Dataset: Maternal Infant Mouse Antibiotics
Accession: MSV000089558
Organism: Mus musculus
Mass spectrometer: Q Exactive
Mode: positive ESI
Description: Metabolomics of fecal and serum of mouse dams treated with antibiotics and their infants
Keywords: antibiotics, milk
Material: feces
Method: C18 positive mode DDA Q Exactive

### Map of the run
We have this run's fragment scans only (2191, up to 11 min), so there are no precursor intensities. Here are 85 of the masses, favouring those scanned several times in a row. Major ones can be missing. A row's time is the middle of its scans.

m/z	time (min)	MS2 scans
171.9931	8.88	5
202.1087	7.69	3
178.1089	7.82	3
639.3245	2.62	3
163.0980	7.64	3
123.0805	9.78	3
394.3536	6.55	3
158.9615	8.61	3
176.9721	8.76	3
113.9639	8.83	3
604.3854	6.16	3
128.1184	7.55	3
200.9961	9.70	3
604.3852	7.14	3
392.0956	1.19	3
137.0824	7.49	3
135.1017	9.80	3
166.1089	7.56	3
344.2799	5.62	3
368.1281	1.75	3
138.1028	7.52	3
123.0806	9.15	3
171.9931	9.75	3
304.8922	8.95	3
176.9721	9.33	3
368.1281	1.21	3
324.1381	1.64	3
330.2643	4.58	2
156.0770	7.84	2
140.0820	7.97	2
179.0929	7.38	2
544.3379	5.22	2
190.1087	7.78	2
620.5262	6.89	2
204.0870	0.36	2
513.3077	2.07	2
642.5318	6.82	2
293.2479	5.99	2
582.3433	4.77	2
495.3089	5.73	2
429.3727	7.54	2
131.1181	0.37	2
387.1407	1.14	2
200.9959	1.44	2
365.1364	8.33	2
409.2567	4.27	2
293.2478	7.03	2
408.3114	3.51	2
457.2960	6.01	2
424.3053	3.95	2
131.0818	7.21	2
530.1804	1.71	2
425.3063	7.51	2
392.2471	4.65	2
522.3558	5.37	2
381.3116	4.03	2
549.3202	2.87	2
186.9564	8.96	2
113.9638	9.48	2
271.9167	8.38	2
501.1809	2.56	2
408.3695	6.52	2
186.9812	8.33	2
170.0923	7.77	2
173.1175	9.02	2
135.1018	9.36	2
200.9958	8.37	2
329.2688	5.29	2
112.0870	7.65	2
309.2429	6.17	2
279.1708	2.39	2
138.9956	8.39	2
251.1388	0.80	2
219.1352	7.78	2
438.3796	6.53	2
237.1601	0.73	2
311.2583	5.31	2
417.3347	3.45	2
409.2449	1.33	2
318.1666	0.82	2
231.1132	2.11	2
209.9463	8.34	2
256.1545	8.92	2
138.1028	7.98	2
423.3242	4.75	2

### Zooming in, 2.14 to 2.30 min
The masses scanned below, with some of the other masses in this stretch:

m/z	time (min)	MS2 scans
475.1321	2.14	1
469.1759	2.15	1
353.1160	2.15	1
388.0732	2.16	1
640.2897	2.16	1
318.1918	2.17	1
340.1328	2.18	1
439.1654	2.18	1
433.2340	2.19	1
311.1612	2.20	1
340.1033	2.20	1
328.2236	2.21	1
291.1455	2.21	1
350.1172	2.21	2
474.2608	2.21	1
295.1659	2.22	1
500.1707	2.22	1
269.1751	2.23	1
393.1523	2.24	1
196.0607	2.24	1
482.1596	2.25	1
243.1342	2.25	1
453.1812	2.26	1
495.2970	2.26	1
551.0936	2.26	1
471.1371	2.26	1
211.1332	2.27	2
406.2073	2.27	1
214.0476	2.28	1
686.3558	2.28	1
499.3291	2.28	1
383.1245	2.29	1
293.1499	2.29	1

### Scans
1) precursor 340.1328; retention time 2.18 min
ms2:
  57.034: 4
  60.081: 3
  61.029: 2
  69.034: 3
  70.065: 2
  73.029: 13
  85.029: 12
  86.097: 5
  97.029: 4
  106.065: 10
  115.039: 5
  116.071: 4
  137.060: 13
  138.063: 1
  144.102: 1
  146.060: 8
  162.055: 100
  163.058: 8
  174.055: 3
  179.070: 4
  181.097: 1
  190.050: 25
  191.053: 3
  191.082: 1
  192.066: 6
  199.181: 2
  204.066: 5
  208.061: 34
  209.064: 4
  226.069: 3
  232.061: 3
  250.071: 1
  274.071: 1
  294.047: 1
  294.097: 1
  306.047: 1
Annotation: Best ion formula, uncertain: C15H22N3O4S+.
Assigned peaks:
  208.061 C10H10NO4+
  204.066 C11H10NO3+
  192.066 C10H10NO3+
  190.050 C10H8NO3+
  179.070 C10H11O3+
  162.055 C9H8NO2+
  146.060 C9H8NO+
  137.060 C8H9O2+
  115.039 C5H7O3+
  106.065 C7H8N+
  97.029 C5H5O2+
  86.097 C5H12N+
  85.029 C4H5O2+
  73.029 C3H5O2+

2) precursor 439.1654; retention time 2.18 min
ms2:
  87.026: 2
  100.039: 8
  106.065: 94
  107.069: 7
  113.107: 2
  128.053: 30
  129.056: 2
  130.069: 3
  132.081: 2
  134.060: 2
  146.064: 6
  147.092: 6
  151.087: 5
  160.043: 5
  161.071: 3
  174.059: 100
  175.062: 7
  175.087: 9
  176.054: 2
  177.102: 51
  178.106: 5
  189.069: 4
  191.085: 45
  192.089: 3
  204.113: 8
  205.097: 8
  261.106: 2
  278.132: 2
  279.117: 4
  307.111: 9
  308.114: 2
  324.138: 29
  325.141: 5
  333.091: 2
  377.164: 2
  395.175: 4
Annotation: C19H27N4O6S+; most likely C19H26N4O6S as [M+H]+. No structure assigned. Class: Carboxylic acids and derivatives. A better scan would help confirm this.
Assigned peaks:
  324.138 C15H22N3O3S+
  307.111 C15H19N2O3S+
  205.097 C11H13N2O2+
  204.113 C11H14N3O+
  177.102 C10H13N2O+
  175.087 C10H11N2O+
  174.059 C7H12NO2S+
  160.043 C6H10NO2S+
  151.087 C8H11N2O+
  147.092 C9H11N2+
  146.064 C6H12NOS+
  128.053 C6H10NS+
  106.065 C7H8N+
  100.039 C4H6NO2+

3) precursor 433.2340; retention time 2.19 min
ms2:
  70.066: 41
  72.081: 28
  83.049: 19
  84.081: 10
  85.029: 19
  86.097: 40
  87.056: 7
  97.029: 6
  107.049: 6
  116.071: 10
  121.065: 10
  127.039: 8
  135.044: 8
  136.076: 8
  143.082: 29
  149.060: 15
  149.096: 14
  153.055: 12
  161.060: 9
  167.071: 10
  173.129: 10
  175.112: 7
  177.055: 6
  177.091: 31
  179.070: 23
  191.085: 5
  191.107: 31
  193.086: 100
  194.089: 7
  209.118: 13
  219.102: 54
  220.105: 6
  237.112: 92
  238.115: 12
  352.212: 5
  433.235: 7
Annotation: Best ion formula, uncertain: C23H33N2O6+.
Assigned peaks:
  433.235 C23H33N2O6+ (precursor)
  352.212 C19H30NO5+ loss of C4H3NO
  237.112 C13H17O4+
  219.102 C13H15O3+
  209.118 C12H17O3+
  193.086 C11H13O3+
  191.107 C12H15O2+
  191.085 C15H11+
  179.070 C10H11O3+
  177.091 C11H13O2+
  177.055 C10H9O3+
  175.112 C12H15O+
  173.129 C8H17N2O2+
  167.071 C9H11O3+
  161.060 C10H9O2+
  153.055 C8H9O3+
  149.096 C10H13O+
  149.060 C9H9O2+
  143.082 C6H11N2O2+
  136.076 C8H10NO+
  135.044 C8H7O2+
  127.039 C6H7O3+
  121.065 C8H9O+
  116.071 C5H10NO2+
  107.049 C7H7O+
  97.029 C5H5O2+
  87.056 C3H7N2O+
  86.097 C5H12N+
  85.029 C4H5O2+
  84.081 C5H10N+
  83.049 C5H7O+
  72.081 C4H10N+
  70.066 C4H8N+

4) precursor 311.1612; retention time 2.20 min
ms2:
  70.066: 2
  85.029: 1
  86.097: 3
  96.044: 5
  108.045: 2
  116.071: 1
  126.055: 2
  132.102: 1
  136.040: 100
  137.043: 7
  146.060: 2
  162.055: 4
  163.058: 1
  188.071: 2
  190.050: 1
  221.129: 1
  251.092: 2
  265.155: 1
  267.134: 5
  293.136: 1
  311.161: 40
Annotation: Ranked ion formulas (unconfirmed): C15H23N2O5+, score 0.62. Top candidate: [M+H]+ of C15H22N2O5. Under C15H23N2O5+: assigned ions: 267.134 C13H19N2O4+, 162.055 C9H8NO2+, 136.040 C7H6NO2+, 96.044 C5H6NO+.

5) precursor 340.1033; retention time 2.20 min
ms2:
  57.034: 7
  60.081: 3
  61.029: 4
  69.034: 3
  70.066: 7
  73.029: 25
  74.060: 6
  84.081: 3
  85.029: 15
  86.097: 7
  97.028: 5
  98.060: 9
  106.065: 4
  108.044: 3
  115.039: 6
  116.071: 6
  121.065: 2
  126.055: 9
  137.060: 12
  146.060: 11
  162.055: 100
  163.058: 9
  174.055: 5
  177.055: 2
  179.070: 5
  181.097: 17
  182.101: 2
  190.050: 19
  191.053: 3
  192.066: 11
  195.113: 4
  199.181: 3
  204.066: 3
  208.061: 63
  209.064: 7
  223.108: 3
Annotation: The ion is C15H18NO8+.
Assigned peaks:
  208.061 C10H10NO4+
  192.066 C10H10NO3+
  190.050 C10H8NO3+
  179.070 C10H11O3+
  174.055 C10H8NO2+
  162.055 C9H8NO2+
  146.060 C9H8NO+
  137.060 C8H9O2+
  126.055 C6H8NO2+
  116.071 C5H10NO2+
  115.039 C5H7O3+
  106.065 C7H8N+
  98.060 C5H8NO+
  97.028 C5H5O2+
  86.097 C5H12N+
  85.029 C4H5O2+
  74.060 C3H8NO+
  73.029 C3H5O2+
  70.066 C4H8N+
  57.034 C3H5O+

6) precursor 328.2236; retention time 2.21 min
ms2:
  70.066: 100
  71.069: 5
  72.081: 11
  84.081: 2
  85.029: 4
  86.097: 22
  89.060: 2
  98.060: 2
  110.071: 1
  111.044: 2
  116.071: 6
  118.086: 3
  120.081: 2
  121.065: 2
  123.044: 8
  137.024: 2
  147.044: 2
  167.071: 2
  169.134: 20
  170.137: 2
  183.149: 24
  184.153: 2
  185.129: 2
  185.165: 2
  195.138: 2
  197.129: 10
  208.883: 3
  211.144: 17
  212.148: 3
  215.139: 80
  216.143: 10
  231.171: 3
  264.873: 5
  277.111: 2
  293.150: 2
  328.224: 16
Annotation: C16H30N3O4+; most likely C16H29N3O4 as [M+H]+. No structure assigned.
Possible structures for C16H29N3O4 [M+H]+ (probability):
  Ile-Pro-Val, CCC(C)C(N)C(=O)N1CCCC1C(=O)NC(C(=O)O)C(C)C 0.28
  Leu-Pro-Val, CC(C)CC(N)C(=O)N1CCCC1C(=O)NC(C(=O)O)C(C)C 0.10
  CCC(C)C(NC(=O)C1CCCN1C(=O)C(N)C(C)C)C(=O)O 0.03
  other 0.59
Assigned peaks:
  328.224 C16H30N3O4+ (precursor)
  215.139 C10H19N2O3+
  211.144 C11H19N2O2+
  197.129 C10H17N2O2+
  183.149 C10H19N2O+
  169.134 C9H17N2O+
  123.044 C7H7O2+
  116.071 C5H10NO2+
  86.097 C5H12N+
  85.029 C4H5O2+
  72.081 C4H10N+
  70.066 C4H8N+

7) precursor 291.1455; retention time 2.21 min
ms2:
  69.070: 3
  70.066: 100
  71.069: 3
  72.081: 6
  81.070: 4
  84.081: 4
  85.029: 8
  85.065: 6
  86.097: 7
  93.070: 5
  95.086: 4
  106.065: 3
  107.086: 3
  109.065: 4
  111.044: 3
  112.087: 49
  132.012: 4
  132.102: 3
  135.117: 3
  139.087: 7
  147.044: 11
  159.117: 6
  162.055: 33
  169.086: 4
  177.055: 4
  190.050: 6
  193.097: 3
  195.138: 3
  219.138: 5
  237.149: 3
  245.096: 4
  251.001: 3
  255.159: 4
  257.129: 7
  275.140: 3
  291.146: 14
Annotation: Best ion formula, uncertain: C14H19N4O3+. The call may need more than this one scan.
Possible structures for C14H18N4O3 [M+H]+ (probability):
  N=C(N)NCC(O)CC(=O)NC(=O)C=Cc1ccccc1 (in silico) 0.11
  other 0.89
Assigned peaks:
  291.146 C14H19N4O3+ (precursor)
  190.050 C10H8NO3+
  177.055 C10H9O3+
  162.055 C9H8NO2+
  159.117 C12H15+
  147.044 C9H7O2+
  139.087 C7H11N2O+
  112.087 C5H10N3+
  93.070 C7H9+
  86.097 C5H12N+
  85.065 C5H9O+
  85.029 C4H5O2+
  81.070 C6H9+
  72.081 C4H10N+
  70.066 C4H8N+

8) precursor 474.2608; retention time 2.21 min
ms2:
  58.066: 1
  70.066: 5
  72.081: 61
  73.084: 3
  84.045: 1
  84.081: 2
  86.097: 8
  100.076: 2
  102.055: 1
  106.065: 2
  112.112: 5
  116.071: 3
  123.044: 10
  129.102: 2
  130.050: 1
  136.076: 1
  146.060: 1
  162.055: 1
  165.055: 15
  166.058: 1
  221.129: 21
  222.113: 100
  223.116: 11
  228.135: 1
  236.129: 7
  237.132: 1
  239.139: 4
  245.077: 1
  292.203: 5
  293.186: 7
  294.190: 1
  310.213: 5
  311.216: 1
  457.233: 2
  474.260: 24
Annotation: Likely Di-dihydrocaffeoyl spermidine, O=C(CCc1ccc(O)c(O)c1)NCCCCNCCCNC(=O)CCc1ccc(O)c(O)c1 (C25H35N3O6, [M+H]+).
Possible structures for C25H35N3O6 [M+H]+ (probability):
  Di-dihydrocaffeoyl spermidine, O=C(CCc1ccc(O)c(O)c1)NCCCCNCCCNC(=O)CCc1ccc(O)c(O)c1 0.78
  NCCCCN(CCCNC(=O)CCc1ccc(O)c(O)c1)C(=O)CCc1ccc(O)c(O)c1 0.06
  NCCCNCCCCN(C(=O)CCc1ccc(O)c(O)c1)C(=O)CCc1ccc(O)c(O)c1 0.03
  NCCCN(CCCCNC(=O)CCc1ccc(O)c(O)c1)C(=O)CCc1ccc(O)c(O)c1 0.03
  other 0.10
Assigned peaks:
  474.260 C25H36N3O6+ (precursor)
  310.213 C16H28N3O3+
  293.186 C16H25N2O3+
  292.203 C16H26N3O2+
  236.129 C13H18NO3+ (piece *CCCCNC(=O)CCc1ccc(O)c(O)c1)
  222.113 C12H16NO3+ (piece *CCCNC(=O)CCc1ccc(O)c(O)c1)
  221.129 C12H17N2O2+
  165.055 C9H9O3+ (piece *C(=O)CCc1ccc(O)c(O)c1)
  123.044 C7H7O2+ (piece *Cc1ccc(O)c(O)c1)
  112.112 C7H14N+
  86.097 C5H12N+
  72.081 C4H10N+
  70.066 C4H8N+

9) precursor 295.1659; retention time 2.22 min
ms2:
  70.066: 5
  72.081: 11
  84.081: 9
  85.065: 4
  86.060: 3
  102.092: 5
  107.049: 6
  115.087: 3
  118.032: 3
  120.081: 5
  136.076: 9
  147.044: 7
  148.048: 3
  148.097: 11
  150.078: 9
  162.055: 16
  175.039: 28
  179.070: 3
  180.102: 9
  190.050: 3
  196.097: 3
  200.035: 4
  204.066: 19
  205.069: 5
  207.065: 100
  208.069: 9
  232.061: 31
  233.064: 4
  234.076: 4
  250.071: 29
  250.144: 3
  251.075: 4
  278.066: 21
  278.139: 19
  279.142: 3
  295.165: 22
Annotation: Tentatively Sinapoylputrescine, COc1cc(C=CC(=O)NCCCCN)cc(OC)c1O (C15H22N2O4, [M+H]+).
Possible structures for C15H22N2O4 [M+H]+ (probability):
  Sinapoylputrescine, COc1cc(C=CC(=O)NCCCCN)cc(OC)c1O 0.63
  other 0.37
Assigned peaks:
  295.165 C15H23N2O4+ (precursor)
  278.139 C15H20NO4+ loss of NH3
  207.065 C11H11O4+ loss of C4H12N2
  180.102 C10H14NO2+
  162.055 C9H8NO2+
  148.097 C6H14NO3+
  147.044 C9H7O2+
  136.076 C8H10NO+
  120.081 C8H10N+
  107.049 C7H7O+
  102.092 C5H12NO+
  85.065 C5H9O+
  84.081 C5H10N+
  72.081 C4H10N+
  70.066 C4H8N+

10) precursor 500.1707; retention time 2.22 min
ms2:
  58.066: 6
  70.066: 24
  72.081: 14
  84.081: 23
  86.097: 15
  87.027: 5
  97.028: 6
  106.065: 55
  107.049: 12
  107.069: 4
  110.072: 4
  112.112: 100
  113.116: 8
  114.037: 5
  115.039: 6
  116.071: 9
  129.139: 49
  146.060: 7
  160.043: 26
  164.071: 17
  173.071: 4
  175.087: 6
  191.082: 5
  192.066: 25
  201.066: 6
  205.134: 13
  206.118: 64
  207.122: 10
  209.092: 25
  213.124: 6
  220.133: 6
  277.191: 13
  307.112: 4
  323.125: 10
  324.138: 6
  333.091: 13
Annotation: Ranked ion formulas (unconfirmed): C21H30N3O9S+, score 0.39. Small ions: 129.139 C7H17N2+, 116.071 C5H10NO2+, 115.039 C5H7O3+, 112.112 C7H14N+, 107.049 C7H7O+, 106.065 C7H8N+, 97.028 C5H5O2+, 86.097 C5H12N+, 84.081 C5H10N+, 72.081 C4H10N+, 70.066 C4H8N+, 58.066 C3H8N+. Commonly read as 86.097 (leucine or isoleucine immonium), 84.081 (lysine or pipecolate immonium), 70.066 (proline immonium), though other structures fit.

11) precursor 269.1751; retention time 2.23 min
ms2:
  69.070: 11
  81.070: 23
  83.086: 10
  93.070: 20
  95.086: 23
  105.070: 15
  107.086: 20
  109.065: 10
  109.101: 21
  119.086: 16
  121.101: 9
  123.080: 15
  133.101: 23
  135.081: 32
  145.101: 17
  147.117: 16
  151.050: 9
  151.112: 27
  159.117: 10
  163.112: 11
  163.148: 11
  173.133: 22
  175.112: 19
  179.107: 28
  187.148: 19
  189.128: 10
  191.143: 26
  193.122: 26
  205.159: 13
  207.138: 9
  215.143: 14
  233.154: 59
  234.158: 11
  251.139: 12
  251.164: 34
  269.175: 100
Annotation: Losses from the precursor: H2O to 251.164, 2 H2O to 233.154, 3 H2O to 215.143, CH2O2 + H2O to 205.159. Small ions: 163.148 C12H19+, 163.112 C11H15O+, 151.112 C10H15O+, 147.117 C11H15+, 135.081 C9H11O+, 133.101 C10H13+, 123.080 C8H11O+, 121.101 C9H13+, 119.086 C9H11+, 109.101 C8H13+, 109.065 C7H9O+, 107.086 C8H11+, 105.070 C8H9+, 95.086 C7H11+, 93.070 C7H9+, 83.086 C6H11+, 81.070 C6H9+, 69.070 C5H9+.

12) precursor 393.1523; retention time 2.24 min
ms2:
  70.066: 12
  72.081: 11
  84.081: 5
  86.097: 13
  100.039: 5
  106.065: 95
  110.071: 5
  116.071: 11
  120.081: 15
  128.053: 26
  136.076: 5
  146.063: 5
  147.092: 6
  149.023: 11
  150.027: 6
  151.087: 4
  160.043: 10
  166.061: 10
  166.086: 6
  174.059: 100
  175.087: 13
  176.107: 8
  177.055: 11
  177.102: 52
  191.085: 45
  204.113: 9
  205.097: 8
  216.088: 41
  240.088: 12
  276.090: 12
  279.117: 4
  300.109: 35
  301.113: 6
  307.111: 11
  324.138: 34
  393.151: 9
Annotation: The ion is C16H21N6O6+. Class: Carboxylic acids and derivatives. A better scan would help confirm this.
Assigned peaks:
  393.151 C16H21N6O6+ (precursor)
  300.109 C14H14N5O3+ loss of C2H7NO3
  240.088 C12H10N5O+
  216.088 C10H10N5O+
  205.097 C11H13N2O2+
  204.113 C11H14N3O+
  177.102 C10H13N2O+
  177.055 C10H9O3+
  176.107 C11H14NO+
  175.087 C10H11N2O+
  166.086 C9H12NO2+
  166.061 C7H8N3O2+
  151.087 C8H11N2O+
  149.023 C8H5O3+
  147.092 C9H11N2+
  136.076 C8H10NO+
  120.081 C8H10N+
  116.071 C5H10NO2+
  110.071 C5H8N3+
  106.065 C7H8N+
  100.039 C4H6NO2+
  86.097 C5H12N+
  84.081 C5H10N+
  72.081 C4H10N+
  70.066 C4H8N+

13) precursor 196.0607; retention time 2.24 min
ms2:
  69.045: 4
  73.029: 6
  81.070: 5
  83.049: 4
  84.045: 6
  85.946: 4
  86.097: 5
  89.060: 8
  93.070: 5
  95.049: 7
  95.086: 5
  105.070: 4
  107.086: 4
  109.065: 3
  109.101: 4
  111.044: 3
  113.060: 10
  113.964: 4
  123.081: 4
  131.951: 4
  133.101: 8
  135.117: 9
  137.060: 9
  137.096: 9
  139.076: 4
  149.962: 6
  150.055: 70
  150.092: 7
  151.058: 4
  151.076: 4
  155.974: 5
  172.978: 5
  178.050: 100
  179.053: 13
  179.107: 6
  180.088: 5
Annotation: C9H10NO4+; most likely C9H9NO4 as [M+H]+. No structure assigned.
Assigned peaks:
  178.050 C9H8NO3+ loss of H2O
  150.055 C8H8NO2+ loss of CH2O2
  137.060 C8H9O2+ loss of CHNO2
  113.060 C6H9O2+ loss of C3HNO2
  105.070 C8H9+ loss of CHNO4
  95.049 C6H7O+
  93.070 C7H9+
  84.045 C4H6NO+
  81.070 C6H9+
  73.029 C3H5O2+

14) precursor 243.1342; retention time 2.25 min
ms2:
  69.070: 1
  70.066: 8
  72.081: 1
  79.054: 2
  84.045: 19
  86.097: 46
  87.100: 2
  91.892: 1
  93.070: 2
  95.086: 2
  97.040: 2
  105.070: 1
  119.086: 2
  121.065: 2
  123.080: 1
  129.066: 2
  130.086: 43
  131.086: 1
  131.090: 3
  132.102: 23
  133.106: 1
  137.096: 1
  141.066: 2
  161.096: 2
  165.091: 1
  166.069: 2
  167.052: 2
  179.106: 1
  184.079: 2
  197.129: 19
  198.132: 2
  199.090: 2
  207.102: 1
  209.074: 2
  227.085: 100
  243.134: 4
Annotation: Best ion formula, uncertain: C11H19N2O4+. May be an in-source fragment.
Assigned peaks:
  243.134 C11H19N2O4+ (precursor)
  197.129 C10H17N2O2+ loss of CH2O2
  132.102 C6H14NO2+
  130.086 C6H12NO2+
  86.097 C5H12N+
  84.045 C4H6NO+
  70.066 C4H8N+

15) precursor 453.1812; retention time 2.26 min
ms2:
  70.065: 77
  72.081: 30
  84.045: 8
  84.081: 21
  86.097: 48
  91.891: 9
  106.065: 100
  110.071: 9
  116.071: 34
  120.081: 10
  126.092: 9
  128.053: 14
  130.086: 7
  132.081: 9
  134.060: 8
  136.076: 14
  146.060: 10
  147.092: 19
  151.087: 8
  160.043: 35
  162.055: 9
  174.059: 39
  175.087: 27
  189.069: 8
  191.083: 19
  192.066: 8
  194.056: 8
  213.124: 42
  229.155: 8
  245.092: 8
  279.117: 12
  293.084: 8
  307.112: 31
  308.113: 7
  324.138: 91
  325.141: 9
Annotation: C20H29N4O6S+; most likely C20H28N4O6S as [M+H]+. No structure assigned.
Possible structures for C20H28N4O6S [M+H]+ (probability):
  CC1(C)SC(CNC(=O)C(NC(=O)CCC(N)C(=O)O)c2ccccc2)NC1C(=O)O (in silico) 0.17
  other 0.83
Assigned peaks:
  324.138 C15H22N3O3S+
  307.112 C15H19N2O3S+
  293.084 C15H17O4S+
  279.117 C14H19N2O2S+
  229.155 C11H21N2O3+
  213.124 C10H17N2O3+
  194.056 C8H8N3O3+
  192.066 C10H10NO3+
  191.083 C10H11N2O2+
  175.087 C10H11N2O+
  174.059 C7H12NO2S+
  162.055 C9H8NO2+
  160.043 C6H10NO2S+
  151.087 C8H11N2O+
  147.092 C9H11N2+
  146.060 C9H8NO+
  136.076 C8H10NO+
  134.060 C8H8NO+
  132.081 C9H10N+
  130.086 C6H12NO2+
  128.053 C6H10NS+
  126.092 C7H12NO+
  120.081 C8H10N+
  116.071 C5H10NO2+
  110.071 C5H8N3+
  106.065 C7H8N+
  86.097 C5H12N+
  84.081 C5H10N+
  84.045 C4H6NO+
  72.081 C4H10N+
  70.065 C4H8N+

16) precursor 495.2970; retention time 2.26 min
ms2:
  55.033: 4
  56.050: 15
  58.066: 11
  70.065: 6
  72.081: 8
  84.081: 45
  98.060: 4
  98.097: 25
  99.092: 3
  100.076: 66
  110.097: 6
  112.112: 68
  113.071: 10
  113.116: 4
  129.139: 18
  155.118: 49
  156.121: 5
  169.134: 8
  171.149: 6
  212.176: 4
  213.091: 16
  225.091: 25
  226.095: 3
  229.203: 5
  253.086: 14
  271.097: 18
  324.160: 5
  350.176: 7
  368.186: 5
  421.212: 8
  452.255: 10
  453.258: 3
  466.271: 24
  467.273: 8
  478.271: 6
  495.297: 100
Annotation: C28H39N4O4+; most likely C28H38N4O4 as [M+H]+. No structure assigned.
Possible structures for C28H38N4O4 [M+H]+ (probability):
  O=C1CC2NCCCNCCCCN(CCCN1)C(=O)CCc1ccc(O)c(c1)Oc1ccc2cc1 (in silico) 0.17
  O=C1CC2NCCCNCCCCN(CCCN1)C(=O)C(Cc1ccc(O)cc1)c1cc2ccc1O (in silico) 0.03
  other 0.80
Assigned peaks:
  495.297 C28H39N4O4+ (precursor)
  478.271 C28H36N3O4+ loss of NH3
  466.271 C27H36N3O4+ loss of CH3N
  452.255 C26H34N3O4+ loss of C2H5N
  421.212 C25H29N2O4+ loss of C3H10N2
  368.186 C22H26NO4+
  350.176 C22H24NO3+
  324.160 C20H22NO3+
  271.097 C16H15O4+
  253.086 C16H13O3+
  229.203 C11H25N4O+
  225.091 C15H13O2+
  213.091 C14H13O2+
  212.176 C11H22N3O+
  171.149 C9H19N2O+
  169.134 C9H17N2O+
  155.118 C8H15N2O+
  129.139 C7H17N2+
  113.071 C5H9N2O+
  112.112 C7H14N+
  110.097 C7H12N+
  100.076 C5H10NO+
  99.092 C5H11N2+
  98.097 C6H12N+
  98.060 C5H8NO+
  84.081 C5H10N+
  72.081 C4H10N+
  70.065 C4H8N+
  58.066 C3H8N+
  56.050 C3H6N+

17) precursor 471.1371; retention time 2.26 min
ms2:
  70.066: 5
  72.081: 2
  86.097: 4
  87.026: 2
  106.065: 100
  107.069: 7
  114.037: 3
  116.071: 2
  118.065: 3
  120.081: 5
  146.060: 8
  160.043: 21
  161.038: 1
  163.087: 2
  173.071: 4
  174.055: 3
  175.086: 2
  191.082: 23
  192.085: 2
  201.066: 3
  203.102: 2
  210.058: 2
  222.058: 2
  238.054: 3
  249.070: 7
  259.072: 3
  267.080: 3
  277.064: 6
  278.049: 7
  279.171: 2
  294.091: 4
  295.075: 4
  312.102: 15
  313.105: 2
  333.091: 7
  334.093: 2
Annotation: C19H27N4O6S2+; most likely C19H26N4O6S2 as [M+H]+. No structure assigned.
Possible structures for C19H26N4O6S2 [M+H]+ (probability):
  CC1(C)SC(C(NC(=O)C(N)c2ccccc2)C(=O)NC(CS)C(=O)O)NC1C(=O)O (in silico) 0.19
  other 0.81
Assigned peaks:
  312.102 C13H18N3O4S+
  294.091 C13H16N3O3S+
  249.070 C12H13N2O2S+
  191.082 C10H11N2O2+
  173.071 C10H9N2O+
  160.043 C6H10NO2S+
  146.060 C9H8NO+
  120.081 C8H10N+
  106.065 C7H8N+
  86.097 C5H12N+
  70.066 C4H8N+

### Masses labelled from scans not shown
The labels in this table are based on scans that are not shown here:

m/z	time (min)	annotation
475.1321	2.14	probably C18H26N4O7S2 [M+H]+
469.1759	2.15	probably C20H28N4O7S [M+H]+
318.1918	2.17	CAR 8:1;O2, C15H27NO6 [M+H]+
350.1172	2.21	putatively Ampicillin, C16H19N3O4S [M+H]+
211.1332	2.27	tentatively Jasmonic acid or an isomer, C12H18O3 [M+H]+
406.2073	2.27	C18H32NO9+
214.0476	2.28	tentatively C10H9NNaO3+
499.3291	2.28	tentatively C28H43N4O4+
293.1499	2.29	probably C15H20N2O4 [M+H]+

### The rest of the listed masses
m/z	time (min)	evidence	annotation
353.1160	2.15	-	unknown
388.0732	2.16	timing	probably [M+K]+ of the molecule that gives 350.1172 (putatively Ampicillin)
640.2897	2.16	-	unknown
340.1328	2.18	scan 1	tentatively C15H22N3O4S+
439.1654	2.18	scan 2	probably C19H26N4O6S [M+H]+
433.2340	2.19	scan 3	tentatively C23H33N2O6+
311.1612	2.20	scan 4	unknown
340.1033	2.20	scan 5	C15H18NO8+
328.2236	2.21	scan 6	probably C16H29N3O4 [M+H]+
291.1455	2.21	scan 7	tentatively C14H19N4O3+
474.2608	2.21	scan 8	likely Di-dihydrocaffeoyl spermidine, C25H35N3O6 [M+H]+
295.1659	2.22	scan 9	tentatively Sinapoylputrescine, C15H22N2O4 [M+H]+
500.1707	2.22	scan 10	unknown
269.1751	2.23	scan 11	unknown
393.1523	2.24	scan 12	probably C16H21N6O6+
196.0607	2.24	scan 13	probably C9H9NO4 [M+H]+
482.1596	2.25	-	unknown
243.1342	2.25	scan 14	tentatively C11H19N2O4+
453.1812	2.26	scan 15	probably C20H28N4O6S [M+H]+
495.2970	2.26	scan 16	probably C28H38N4O4 [M+H]+
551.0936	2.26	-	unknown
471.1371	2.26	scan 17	probably C19H26N4O6S2 [M+H]+
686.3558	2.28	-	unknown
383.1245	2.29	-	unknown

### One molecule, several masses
- At 2.21 min, 2 masses probably come from one molecule, putatively Ampicillin (C16H19N3O4S): 350.1172 [M+H]+ and 388.0732 [M+K]+.